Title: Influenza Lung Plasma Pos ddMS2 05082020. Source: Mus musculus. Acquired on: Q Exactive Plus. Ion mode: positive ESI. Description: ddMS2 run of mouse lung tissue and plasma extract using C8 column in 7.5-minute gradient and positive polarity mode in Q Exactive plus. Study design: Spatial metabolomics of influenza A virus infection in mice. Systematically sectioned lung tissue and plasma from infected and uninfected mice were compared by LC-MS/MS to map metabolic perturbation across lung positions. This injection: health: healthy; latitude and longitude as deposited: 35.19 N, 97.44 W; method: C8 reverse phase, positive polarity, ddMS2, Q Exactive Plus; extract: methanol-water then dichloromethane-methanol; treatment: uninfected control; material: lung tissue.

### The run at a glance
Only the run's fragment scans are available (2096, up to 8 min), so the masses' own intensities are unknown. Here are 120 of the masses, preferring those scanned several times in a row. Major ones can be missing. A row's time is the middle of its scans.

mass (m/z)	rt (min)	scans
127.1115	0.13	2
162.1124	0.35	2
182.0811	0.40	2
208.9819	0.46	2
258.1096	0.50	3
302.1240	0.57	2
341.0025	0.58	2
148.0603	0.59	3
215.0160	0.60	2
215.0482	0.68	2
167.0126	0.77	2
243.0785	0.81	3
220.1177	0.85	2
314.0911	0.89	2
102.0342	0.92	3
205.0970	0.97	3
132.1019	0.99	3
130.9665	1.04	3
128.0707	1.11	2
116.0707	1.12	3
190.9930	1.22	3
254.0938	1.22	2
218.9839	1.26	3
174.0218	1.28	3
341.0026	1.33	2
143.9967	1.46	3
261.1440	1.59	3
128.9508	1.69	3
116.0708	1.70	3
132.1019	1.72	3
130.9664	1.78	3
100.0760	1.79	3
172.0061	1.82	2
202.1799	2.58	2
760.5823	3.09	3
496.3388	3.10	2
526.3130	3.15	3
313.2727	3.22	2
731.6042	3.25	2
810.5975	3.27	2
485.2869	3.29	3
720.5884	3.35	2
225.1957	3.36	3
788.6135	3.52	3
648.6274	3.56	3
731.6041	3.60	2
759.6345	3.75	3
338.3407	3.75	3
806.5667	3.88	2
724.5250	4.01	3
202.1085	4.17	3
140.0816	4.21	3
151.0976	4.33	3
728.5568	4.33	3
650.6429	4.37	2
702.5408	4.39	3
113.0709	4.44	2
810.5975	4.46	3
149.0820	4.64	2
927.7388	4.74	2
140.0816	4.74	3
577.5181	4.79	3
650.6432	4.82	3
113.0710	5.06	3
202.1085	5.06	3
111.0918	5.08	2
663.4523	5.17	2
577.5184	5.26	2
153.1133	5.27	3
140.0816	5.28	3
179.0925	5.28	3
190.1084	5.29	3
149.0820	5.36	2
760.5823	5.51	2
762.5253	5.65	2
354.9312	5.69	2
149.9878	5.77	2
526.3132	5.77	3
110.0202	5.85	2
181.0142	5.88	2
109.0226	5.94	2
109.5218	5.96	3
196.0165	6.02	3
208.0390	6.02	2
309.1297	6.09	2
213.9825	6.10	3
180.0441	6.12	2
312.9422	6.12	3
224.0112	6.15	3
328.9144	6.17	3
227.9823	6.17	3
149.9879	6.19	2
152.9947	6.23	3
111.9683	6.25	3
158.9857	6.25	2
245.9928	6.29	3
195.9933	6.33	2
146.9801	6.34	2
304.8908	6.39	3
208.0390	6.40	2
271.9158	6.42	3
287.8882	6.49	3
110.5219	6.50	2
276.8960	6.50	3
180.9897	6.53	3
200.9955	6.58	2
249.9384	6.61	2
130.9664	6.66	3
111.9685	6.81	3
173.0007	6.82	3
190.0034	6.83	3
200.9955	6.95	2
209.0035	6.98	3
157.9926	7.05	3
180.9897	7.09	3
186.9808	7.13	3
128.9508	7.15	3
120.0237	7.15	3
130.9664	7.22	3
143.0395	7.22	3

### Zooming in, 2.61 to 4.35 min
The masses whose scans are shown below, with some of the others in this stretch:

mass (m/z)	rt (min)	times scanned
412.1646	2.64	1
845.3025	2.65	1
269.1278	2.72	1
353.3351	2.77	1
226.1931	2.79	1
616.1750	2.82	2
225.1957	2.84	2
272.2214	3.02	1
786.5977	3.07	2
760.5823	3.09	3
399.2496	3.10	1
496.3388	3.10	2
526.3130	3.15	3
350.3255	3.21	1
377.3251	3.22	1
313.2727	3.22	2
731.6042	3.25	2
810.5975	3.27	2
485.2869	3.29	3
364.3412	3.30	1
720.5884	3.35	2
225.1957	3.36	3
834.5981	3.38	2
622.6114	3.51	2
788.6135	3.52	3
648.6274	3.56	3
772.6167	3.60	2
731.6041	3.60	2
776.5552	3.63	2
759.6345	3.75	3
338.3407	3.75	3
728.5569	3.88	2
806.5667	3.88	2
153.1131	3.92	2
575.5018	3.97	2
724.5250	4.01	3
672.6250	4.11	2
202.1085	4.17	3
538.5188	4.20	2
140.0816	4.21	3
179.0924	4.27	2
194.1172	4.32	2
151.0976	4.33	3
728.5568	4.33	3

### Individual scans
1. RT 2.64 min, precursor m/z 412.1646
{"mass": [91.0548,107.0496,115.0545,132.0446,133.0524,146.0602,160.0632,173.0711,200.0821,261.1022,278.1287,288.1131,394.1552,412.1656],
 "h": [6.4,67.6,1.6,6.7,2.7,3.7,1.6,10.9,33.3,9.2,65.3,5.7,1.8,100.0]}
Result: C25H21N3O3, seen as [M+H]+. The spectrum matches Coelenteramide, OC(Cc1ccc(O)cc1)=Nc1ncc(-c2ccc(O)cc2)nc1Cc1ccccc1 (MSI level 2). Compound class: Benzenoids > Benzene and substituted derivatives.
Assigned peaks:
  m/z 91.0548 C7H7+ benzyl/tropylium
  m/z 107.0496 C7H7O+ hydroxybenzyl
  m/z 200.0821 C11H10N3O+
  m/z 261.1022 C17H13N2O+ (piece *c1ncc(-c2ccc(O)cc2)nc1Cc1ccccc1)
  m/z 394.1552 C25H20N3O2+
  m/z 412.1656 C25H22N3O3+ precursor

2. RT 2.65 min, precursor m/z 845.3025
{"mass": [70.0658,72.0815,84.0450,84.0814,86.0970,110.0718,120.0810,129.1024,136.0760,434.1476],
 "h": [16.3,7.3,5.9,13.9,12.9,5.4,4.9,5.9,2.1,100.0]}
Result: Comes out with scan 1, and the two masses fit one molecule, C25H21N3O3, as [M+H]+ there and [2M+Na]+ here. [2M+Na]+ of C25H21N3O3, probably Coelenteramide, O=C(Cc1ccc(O)cc1)Nc1ncc(-c2ccc(O)cc2)nc1Cc1ccccc1. (p = 0.87). Likely class: Benzene and substituted derivatives. This ion alone may not settle the call.
Assigned peaks:
  m/z 70.0658 C4H8N+
  m/z 72.0815 C4H10N+
  m/z 84.0450 C4H6NO+
  m/z 84.0814 C5H10N+
  m/z 86.0970 C5H12N+
  m/z 110.0718 C5H8N3+
  m/z 120.0810 C8H10N+
  m/z 129.1024 C6H13N2O+

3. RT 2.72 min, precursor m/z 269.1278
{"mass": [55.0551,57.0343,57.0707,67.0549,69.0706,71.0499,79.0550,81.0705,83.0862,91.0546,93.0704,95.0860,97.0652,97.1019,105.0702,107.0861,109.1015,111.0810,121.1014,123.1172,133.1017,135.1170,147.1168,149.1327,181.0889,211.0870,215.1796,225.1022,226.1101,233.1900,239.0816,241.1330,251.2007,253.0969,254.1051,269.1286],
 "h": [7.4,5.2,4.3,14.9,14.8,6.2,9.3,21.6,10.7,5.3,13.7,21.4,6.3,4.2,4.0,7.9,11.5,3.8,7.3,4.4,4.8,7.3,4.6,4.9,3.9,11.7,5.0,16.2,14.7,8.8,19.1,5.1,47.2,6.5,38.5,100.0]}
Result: Best ion formula, uncertain: C16H17N2O2+. The call may need more than this one scan. (p = 0.64).
Assigned peaks:
  m/z 55.0551 C4H7+
  m/z 57.0343 C3H5O+
  m/z 57.0707 C4H9+
  m/z 67.0549 C5H7+
  m/z 69.0706 C5H9+
  m/z 71.0499 C4H7O+
  m/z 79.0550 C6H7+
  m/z 81.0705 C6H9+
  m/z 83.0862 C6H11+
  m/z 91.0546 C7H7+
  m/z 93.0704 C7H9+
  m/z 95.0860 C7H11+
  m/z 97.0652 C6H9O+
  m/z 105.0702 C8H9+
  m/z 107.0861 C8H11+
  m/z 109.1015 C8H13+
  m/z 111.0810 C7H11O+
  m/z 121.1014 C9H13+
  m/z 133.1017 C10H13+
  m/z 211.0870 C13H11N2O+
  m/z 225.1022 C14H13N2O+
  m/z 226.1101 C14H14N2O+•
  m/z 239.0816 C14H11N2O2+
  m/z 254.1051 C15H14N2O2+•
  m/z 269.1286 C16H17N2O2+ precursor

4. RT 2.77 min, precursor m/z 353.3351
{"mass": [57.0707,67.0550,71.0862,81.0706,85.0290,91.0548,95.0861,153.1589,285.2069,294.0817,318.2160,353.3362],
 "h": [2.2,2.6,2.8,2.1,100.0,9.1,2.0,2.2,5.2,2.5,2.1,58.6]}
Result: By mass alone: 91.0548 C7H7+, 85.0290 C4H5O2+.

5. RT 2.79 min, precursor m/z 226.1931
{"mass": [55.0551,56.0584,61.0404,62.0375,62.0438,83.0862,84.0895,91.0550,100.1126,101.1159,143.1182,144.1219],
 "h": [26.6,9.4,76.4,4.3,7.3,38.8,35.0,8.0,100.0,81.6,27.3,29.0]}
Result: By mass alone: 100.1126 C6H14N+, 83.0862 C6H11+, 55.0551 C4H7+.

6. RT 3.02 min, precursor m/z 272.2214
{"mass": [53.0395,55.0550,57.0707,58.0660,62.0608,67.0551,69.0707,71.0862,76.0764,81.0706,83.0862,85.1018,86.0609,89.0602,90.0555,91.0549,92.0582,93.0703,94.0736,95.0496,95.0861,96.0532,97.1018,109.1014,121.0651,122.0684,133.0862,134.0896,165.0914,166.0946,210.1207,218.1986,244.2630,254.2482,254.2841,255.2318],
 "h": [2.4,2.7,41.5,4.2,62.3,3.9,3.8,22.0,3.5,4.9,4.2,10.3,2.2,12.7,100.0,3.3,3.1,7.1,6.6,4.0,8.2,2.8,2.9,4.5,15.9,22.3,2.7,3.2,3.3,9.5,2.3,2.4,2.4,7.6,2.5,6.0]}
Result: Likely formula C15H29NO3 ([M+H]+, ion C15H30NO3+). (p = 0.93). Likely class: Carboxylic acids and derivatives.
Assigned peaks:
  m/z 57.0707 C4H9+
  m/z 58.0660 C3H8N+
  m/z 62.0608 C2H8NO+
  m/z 71.0862 C5H11+
  m/z 81.0706 C6H9+
  m/z 83.0862 C6H11+
  m/z 85.1018 C6H13+
  m/z 90.0555 C3H8NO2+
  m/z 93.0703 C7H9+
  m/z 95.0496 C6H7O+
  m/z 95.0861 C7H11+
  m/z 109.1014 C8H13+
  m/z 121.0651 C8H9O+
Possible structures for C15H29NO3 [M+H]+ (probability):
  2-(dodecanoylamino)propanoic acid, CCCCCCCCCCCC(=O)NC(C)C(=O)O: 0.18
  N-Dodecanoyl-N-methylglycine, CCCCCCCCCCCC(=O)N(C)CC(=O)O: 0.12
  not listed: 0.70

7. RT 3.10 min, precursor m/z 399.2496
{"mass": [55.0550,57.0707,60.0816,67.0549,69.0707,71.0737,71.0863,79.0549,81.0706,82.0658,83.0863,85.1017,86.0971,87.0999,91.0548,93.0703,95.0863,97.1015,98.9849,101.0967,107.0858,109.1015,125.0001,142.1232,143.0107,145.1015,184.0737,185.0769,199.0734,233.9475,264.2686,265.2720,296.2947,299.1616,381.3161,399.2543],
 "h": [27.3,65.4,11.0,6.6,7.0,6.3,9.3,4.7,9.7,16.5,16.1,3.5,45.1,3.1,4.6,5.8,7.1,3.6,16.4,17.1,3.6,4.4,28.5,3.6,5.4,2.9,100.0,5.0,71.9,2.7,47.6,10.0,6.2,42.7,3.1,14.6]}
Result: By mass alone: 101.0967 C6H13O+, 95.0863 C7H11+, 93.0703 C7H9+, 86.0971 C5H12N+, 83.0863 C6H11+, 82.0658 C5H8N+, 81.0706 C6H9+, 71.0863 C5H11+, 69.0707 C5H9+, 67.0549 C5H7+, 60.0816 C3H10N+, 57.0707 C4H9+, 55.0550 C4H7+.

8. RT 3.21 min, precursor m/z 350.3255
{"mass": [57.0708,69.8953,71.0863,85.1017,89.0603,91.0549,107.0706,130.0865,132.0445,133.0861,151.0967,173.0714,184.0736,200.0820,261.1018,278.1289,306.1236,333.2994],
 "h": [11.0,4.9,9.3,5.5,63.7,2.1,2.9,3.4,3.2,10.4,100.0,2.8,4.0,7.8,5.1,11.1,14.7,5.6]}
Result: [M+NH4]+ of C19H40O4; a weak lead is 2-[2-(2-tridecoxyethoxy)ethoxy]ethanol, CCCCCCCCCCCCCOCCOCCOCCO or something close to it. (p = 0.54). Likely class: Organooxygen compounds.
Assigned peaks:
  m/z 57.0708 C4H9+
  m/z 71.0863 C5H11+
  m/z 85.1017 C6H13+
  m/z 151.0967 C6H15O4+

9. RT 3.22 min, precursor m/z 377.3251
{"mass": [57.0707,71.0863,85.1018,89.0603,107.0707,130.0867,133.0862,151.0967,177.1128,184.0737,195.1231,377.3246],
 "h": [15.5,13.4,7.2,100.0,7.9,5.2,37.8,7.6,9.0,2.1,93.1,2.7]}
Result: [M+H]+ of C21H44O5; a weak lead is 2-[2-[2-(2-tridecoxyethoxy)ethoxy]ethoxy]ethanol, CCCCCCCCCCCCCOCCOCCOCCOCCO or something close to it. (p = 0.58). Likely class: Organooxygen compounds.
Assigned peaks:
  m/z 57.0707 C4H9+
  m/z 71.0863 C5H11+
  m/z 85.1018 C6H13+
  m/z 107.0707 C4H11O3+
  m/z 151.0967 C6H15O4+
  m/z 195.1231 C8H19O5+
  m/z 377.3246 C21H45O5+ precursor

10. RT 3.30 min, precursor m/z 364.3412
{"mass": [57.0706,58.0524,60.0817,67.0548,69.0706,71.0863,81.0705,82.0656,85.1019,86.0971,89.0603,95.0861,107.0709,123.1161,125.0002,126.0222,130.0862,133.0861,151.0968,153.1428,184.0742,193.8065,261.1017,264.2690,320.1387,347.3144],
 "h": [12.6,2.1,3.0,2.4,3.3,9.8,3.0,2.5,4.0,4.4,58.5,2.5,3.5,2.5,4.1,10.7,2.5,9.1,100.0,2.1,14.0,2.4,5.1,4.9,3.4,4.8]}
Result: [M+NH4]+ of C20H42O4; a weak lead is 2-[2-(2-tetradecoxyethoxy)ethoxy]ethanol, CCCCCCCCCCCCCCOCCOCCOCCO or something close to it. (p = 0.56). Likely class: Organooxygen compounds.
Assigned peaks:
  m/z 57.0706 C4H9+
  m/z 71.0863 C5H11+
  m/z 85.1019 C6H13+
  m/z 151.0968 C6H15O4+
  m/z 264.2690 C18H34N+

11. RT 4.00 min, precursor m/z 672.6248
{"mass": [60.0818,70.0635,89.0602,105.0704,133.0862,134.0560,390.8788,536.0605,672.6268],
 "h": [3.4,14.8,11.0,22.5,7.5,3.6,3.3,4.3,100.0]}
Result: [M+Na]+ of Cer 42:1;O2, C42H83NO3. This ion alone may not settle the call. (p = 0.90).
Assigned peaks:
  m/z 60.0818 C3H10N+
  m/z 105.0704 C8H9+
  m/z 672.6268 C42H83NNaO3+ precursor

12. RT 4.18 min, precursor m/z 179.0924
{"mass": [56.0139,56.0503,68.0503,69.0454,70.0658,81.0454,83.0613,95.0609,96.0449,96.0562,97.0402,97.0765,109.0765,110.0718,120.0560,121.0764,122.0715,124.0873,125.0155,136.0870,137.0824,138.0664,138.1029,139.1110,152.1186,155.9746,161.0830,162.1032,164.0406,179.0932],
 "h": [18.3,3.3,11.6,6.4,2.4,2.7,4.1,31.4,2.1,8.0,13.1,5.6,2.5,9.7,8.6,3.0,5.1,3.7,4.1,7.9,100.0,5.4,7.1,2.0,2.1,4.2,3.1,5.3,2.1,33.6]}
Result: Ion formula C8H11N4O+; adduct and structure open. (p = 1.00). Likely class: Azoles.
Assigned peaks:
  m/z 56.0139 C2H2NO+
  m/z 68.0503 C4H6N+
  m/z 69.0454 C3H5N2+
  m/z 83.0613 C4H7N2+
  m/z 95.0609 C5H7N2+
  m/z 96.0562 C4H6N3+
  m/z 97.0402 C4H5N2O+
  m/z 97.0765 C5H9N2+
  m/z 110.0718 C5H8N3+
  m/z 120.0560 C6H6N3+
  m/z 122.0715 C6H8N3+
  m/z 136.0870 C7H10N3+
  m/z 137.0824 C6H9N4+
  m/z 138.0664 C6H8N3O+
  m/z 179.0932 C8H11N4O+ precursor

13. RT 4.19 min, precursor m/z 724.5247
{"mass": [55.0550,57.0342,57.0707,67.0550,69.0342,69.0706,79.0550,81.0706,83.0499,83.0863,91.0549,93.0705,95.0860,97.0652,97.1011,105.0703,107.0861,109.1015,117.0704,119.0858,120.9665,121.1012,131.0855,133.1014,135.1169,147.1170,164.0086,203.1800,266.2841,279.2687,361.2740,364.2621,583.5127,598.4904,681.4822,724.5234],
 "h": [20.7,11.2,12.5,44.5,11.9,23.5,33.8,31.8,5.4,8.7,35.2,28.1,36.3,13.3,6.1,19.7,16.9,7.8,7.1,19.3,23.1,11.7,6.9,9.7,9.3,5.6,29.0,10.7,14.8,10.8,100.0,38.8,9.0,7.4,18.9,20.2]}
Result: [M+H]+ of PE O-36:5, C41H74NO7P. (p = 0.96).
Assigned peaks:
  m/z 55.0550 C4H7+
  m/z 57.0342 C3H5O+
  m/z 57.0707 C4H9+
  m/z 67.0550 C5H7+
  m/z 69.0342 C4H5O+
  m/z 69.0706 C5H9+
  m/z 79.0550 C6H7+
  m/z 81.0706 C6H9+
  m/z 83.0499 C5H7O+
  m/z 83.0863 C6H11+
  m/z 91.0549 C7H7+
  m/z 93.0705 C7H9+
  m/z 95.0860 C7H11+
  m/z 97.0652 C6H9O+
  m/z 97.1011 C7H13+
  m/z 105.0703 C8H9+
  m/z 107.0861 C8H11+
  m/z 109.1015 C8H13+
  m/z 117.0704 C9H9+
  m/z 119.0858 C9H11+
  m/z 121.1012 C9H13+
  m/z 131.0855 C10H11+
  m/z 133.1014 C10H13+
  m/z 135.1169 C10H15+
  m/z 147.1170 C11H15+
  m/z 203.1800 C15H23+
  m/z 279.2687 C19H35O+
  m/z 361.2740 C23H37O3+
  m/z 364.2621 C18H39NO4P+
  m/z 583.5127 C39H67O3+
  m/z 724.5234 C41H75NO7P+ precursor

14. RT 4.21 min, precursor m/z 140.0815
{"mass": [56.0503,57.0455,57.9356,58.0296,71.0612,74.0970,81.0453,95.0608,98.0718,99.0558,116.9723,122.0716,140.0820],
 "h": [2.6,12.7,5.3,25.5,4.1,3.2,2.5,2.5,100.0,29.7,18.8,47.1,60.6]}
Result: Likely formula C6H9N3O ([M+H]+, ion C6H10N3O+). (p = 0.84).
Assigned peaks:
  m/z 57.0455 C2H5N2+
  m/z 58.0296 C2H4NO+
  m/z 71.0612 C3H7N2+
  m/z 98.0718 C4H8N3+
  m/z 99.0558 C4H7N2O+
  m/z 122.0716 C6H8N3+
  m/z 140.0820 C6H10N3O+ precursor

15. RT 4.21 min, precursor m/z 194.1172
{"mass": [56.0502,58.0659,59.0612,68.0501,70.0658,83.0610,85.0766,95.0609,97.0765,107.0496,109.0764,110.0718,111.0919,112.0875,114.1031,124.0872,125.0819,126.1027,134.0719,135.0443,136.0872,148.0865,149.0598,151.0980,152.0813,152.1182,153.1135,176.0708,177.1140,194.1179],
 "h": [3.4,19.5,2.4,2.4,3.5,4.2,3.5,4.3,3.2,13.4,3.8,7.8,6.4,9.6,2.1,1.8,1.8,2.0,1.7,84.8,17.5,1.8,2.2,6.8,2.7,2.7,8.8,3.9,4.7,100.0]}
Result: Likely formula C11H15NO2 ([M+H]+, ion C11H16NO2+). (p = 0.93).
Assigned peaks:
  m/z 58.0659 C3H8N+
  m/z 70.0658 C4H8N+
  m/z 107.0496 C7H7O+
  m/z 135.0443 C8H7O2+
  m/z 194.1179 C11H16NO2+ precursor

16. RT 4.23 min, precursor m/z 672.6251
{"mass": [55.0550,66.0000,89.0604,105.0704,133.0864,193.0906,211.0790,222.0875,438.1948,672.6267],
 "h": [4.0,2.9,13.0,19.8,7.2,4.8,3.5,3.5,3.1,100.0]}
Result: [M+Na]+ of Cer 42:1;O2, C42H83NO3. This ion alone may not settle the call. (p = 0.91).
Assigned peaks:
  m/z 55.0550 C4H7+
  m/z 105.0704 C8H9+
  m/z 672.6267 C42H83NNaO3+ precursor

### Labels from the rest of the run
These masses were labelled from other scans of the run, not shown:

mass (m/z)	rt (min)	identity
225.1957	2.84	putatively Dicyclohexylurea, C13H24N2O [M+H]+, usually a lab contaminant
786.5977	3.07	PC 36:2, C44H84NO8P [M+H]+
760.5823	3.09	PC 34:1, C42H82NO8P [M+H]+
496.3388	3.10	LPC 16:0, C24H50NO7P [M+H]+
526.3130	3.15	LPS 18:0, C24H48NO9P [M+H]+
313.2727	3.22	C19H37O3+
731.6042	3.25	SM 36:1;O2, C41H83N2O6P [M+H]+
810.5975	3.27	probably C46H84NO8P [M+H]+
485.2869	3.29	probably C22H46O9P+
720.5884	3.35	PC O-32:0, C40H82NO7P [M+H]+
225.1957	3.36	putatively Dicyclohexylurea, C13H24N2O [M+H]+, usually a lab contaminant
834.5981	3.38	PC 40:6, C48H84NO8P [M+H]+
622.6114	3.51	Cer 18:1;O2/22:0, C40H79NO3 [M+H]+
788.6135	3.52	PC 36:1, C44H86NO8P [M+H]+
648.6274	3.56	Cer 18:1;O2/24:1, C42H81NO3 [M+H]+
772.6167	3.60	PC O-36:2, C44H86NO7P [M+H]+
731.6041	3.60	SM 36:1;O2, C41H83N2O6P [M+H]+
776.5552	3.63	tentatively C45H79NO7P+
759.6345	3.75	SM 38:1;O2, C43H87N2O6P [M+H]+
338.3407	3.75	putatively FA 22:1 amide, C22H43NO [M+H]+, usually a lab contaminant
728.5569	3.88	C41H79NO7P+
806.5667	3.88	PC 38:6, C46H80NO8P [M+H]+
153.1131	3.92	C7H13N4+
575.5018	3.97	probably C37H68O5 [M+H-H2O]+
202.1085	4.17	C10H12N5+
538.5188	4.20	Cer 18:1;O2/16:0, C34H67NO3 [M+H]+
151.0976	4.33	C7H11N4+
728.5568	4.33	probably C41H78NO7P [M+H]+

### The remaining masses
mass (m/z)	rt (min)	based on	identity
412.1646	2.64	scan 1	putatively Coelenteramide, C25H21N3O3 [M+H]+
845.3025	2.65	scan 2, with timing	probably [2M+Na]+ of the molecule that gives 412.1646 (putatively Coelenteramide)
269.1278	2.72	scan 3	tentatively C16H17N2O2+
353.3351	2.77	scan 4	unassigned
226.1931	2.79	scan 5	unassigned
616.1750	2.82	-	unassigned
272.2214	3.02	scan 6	probably C15H29NO3 [M+H]+
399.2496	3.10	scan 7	unassigned
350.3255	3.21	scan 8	tentatively 2-[2-(2-tridecoxyethoxy)ethoxy]ethanol or an isomer, C19H40O4 [M+NH4]+, usually a lab contaminant
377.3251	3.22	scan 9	tentatively 2-[2-[2-(2-tridecoxyethoxy)ethoxy]ethoxy]ethanol or an isomer, C21H44O5 [M+H]+, usually a lab contaminant
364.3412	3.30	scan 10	tentatively 2-[2-(2-tetradecoxyethoxy)ethoxy]ethanol or an isomer, C20H42O4 [M+NH4]+, usually a lab contaminant
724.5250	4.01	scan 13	PE O-36:5, C41H74NO7P [M+H]+
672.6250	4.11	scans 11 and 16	likely Cer 42:1;O2, C42H83NO3 [M+Na]+
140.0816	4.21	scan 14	probably C6H9N3O [M+H]+
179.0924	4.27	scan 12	C8H11N4O+
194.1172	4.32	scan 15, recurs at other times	probably C11H15NO2 [M+H]+ (perhaps background, or a peak's tail)

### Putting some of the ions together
- At 2.64 min, 2 masses probably come from one molecule, putatively Coelenteramide (C25H21N3O3): 412.1646 [M+H]+ and 845.3025 [2M+Na]+.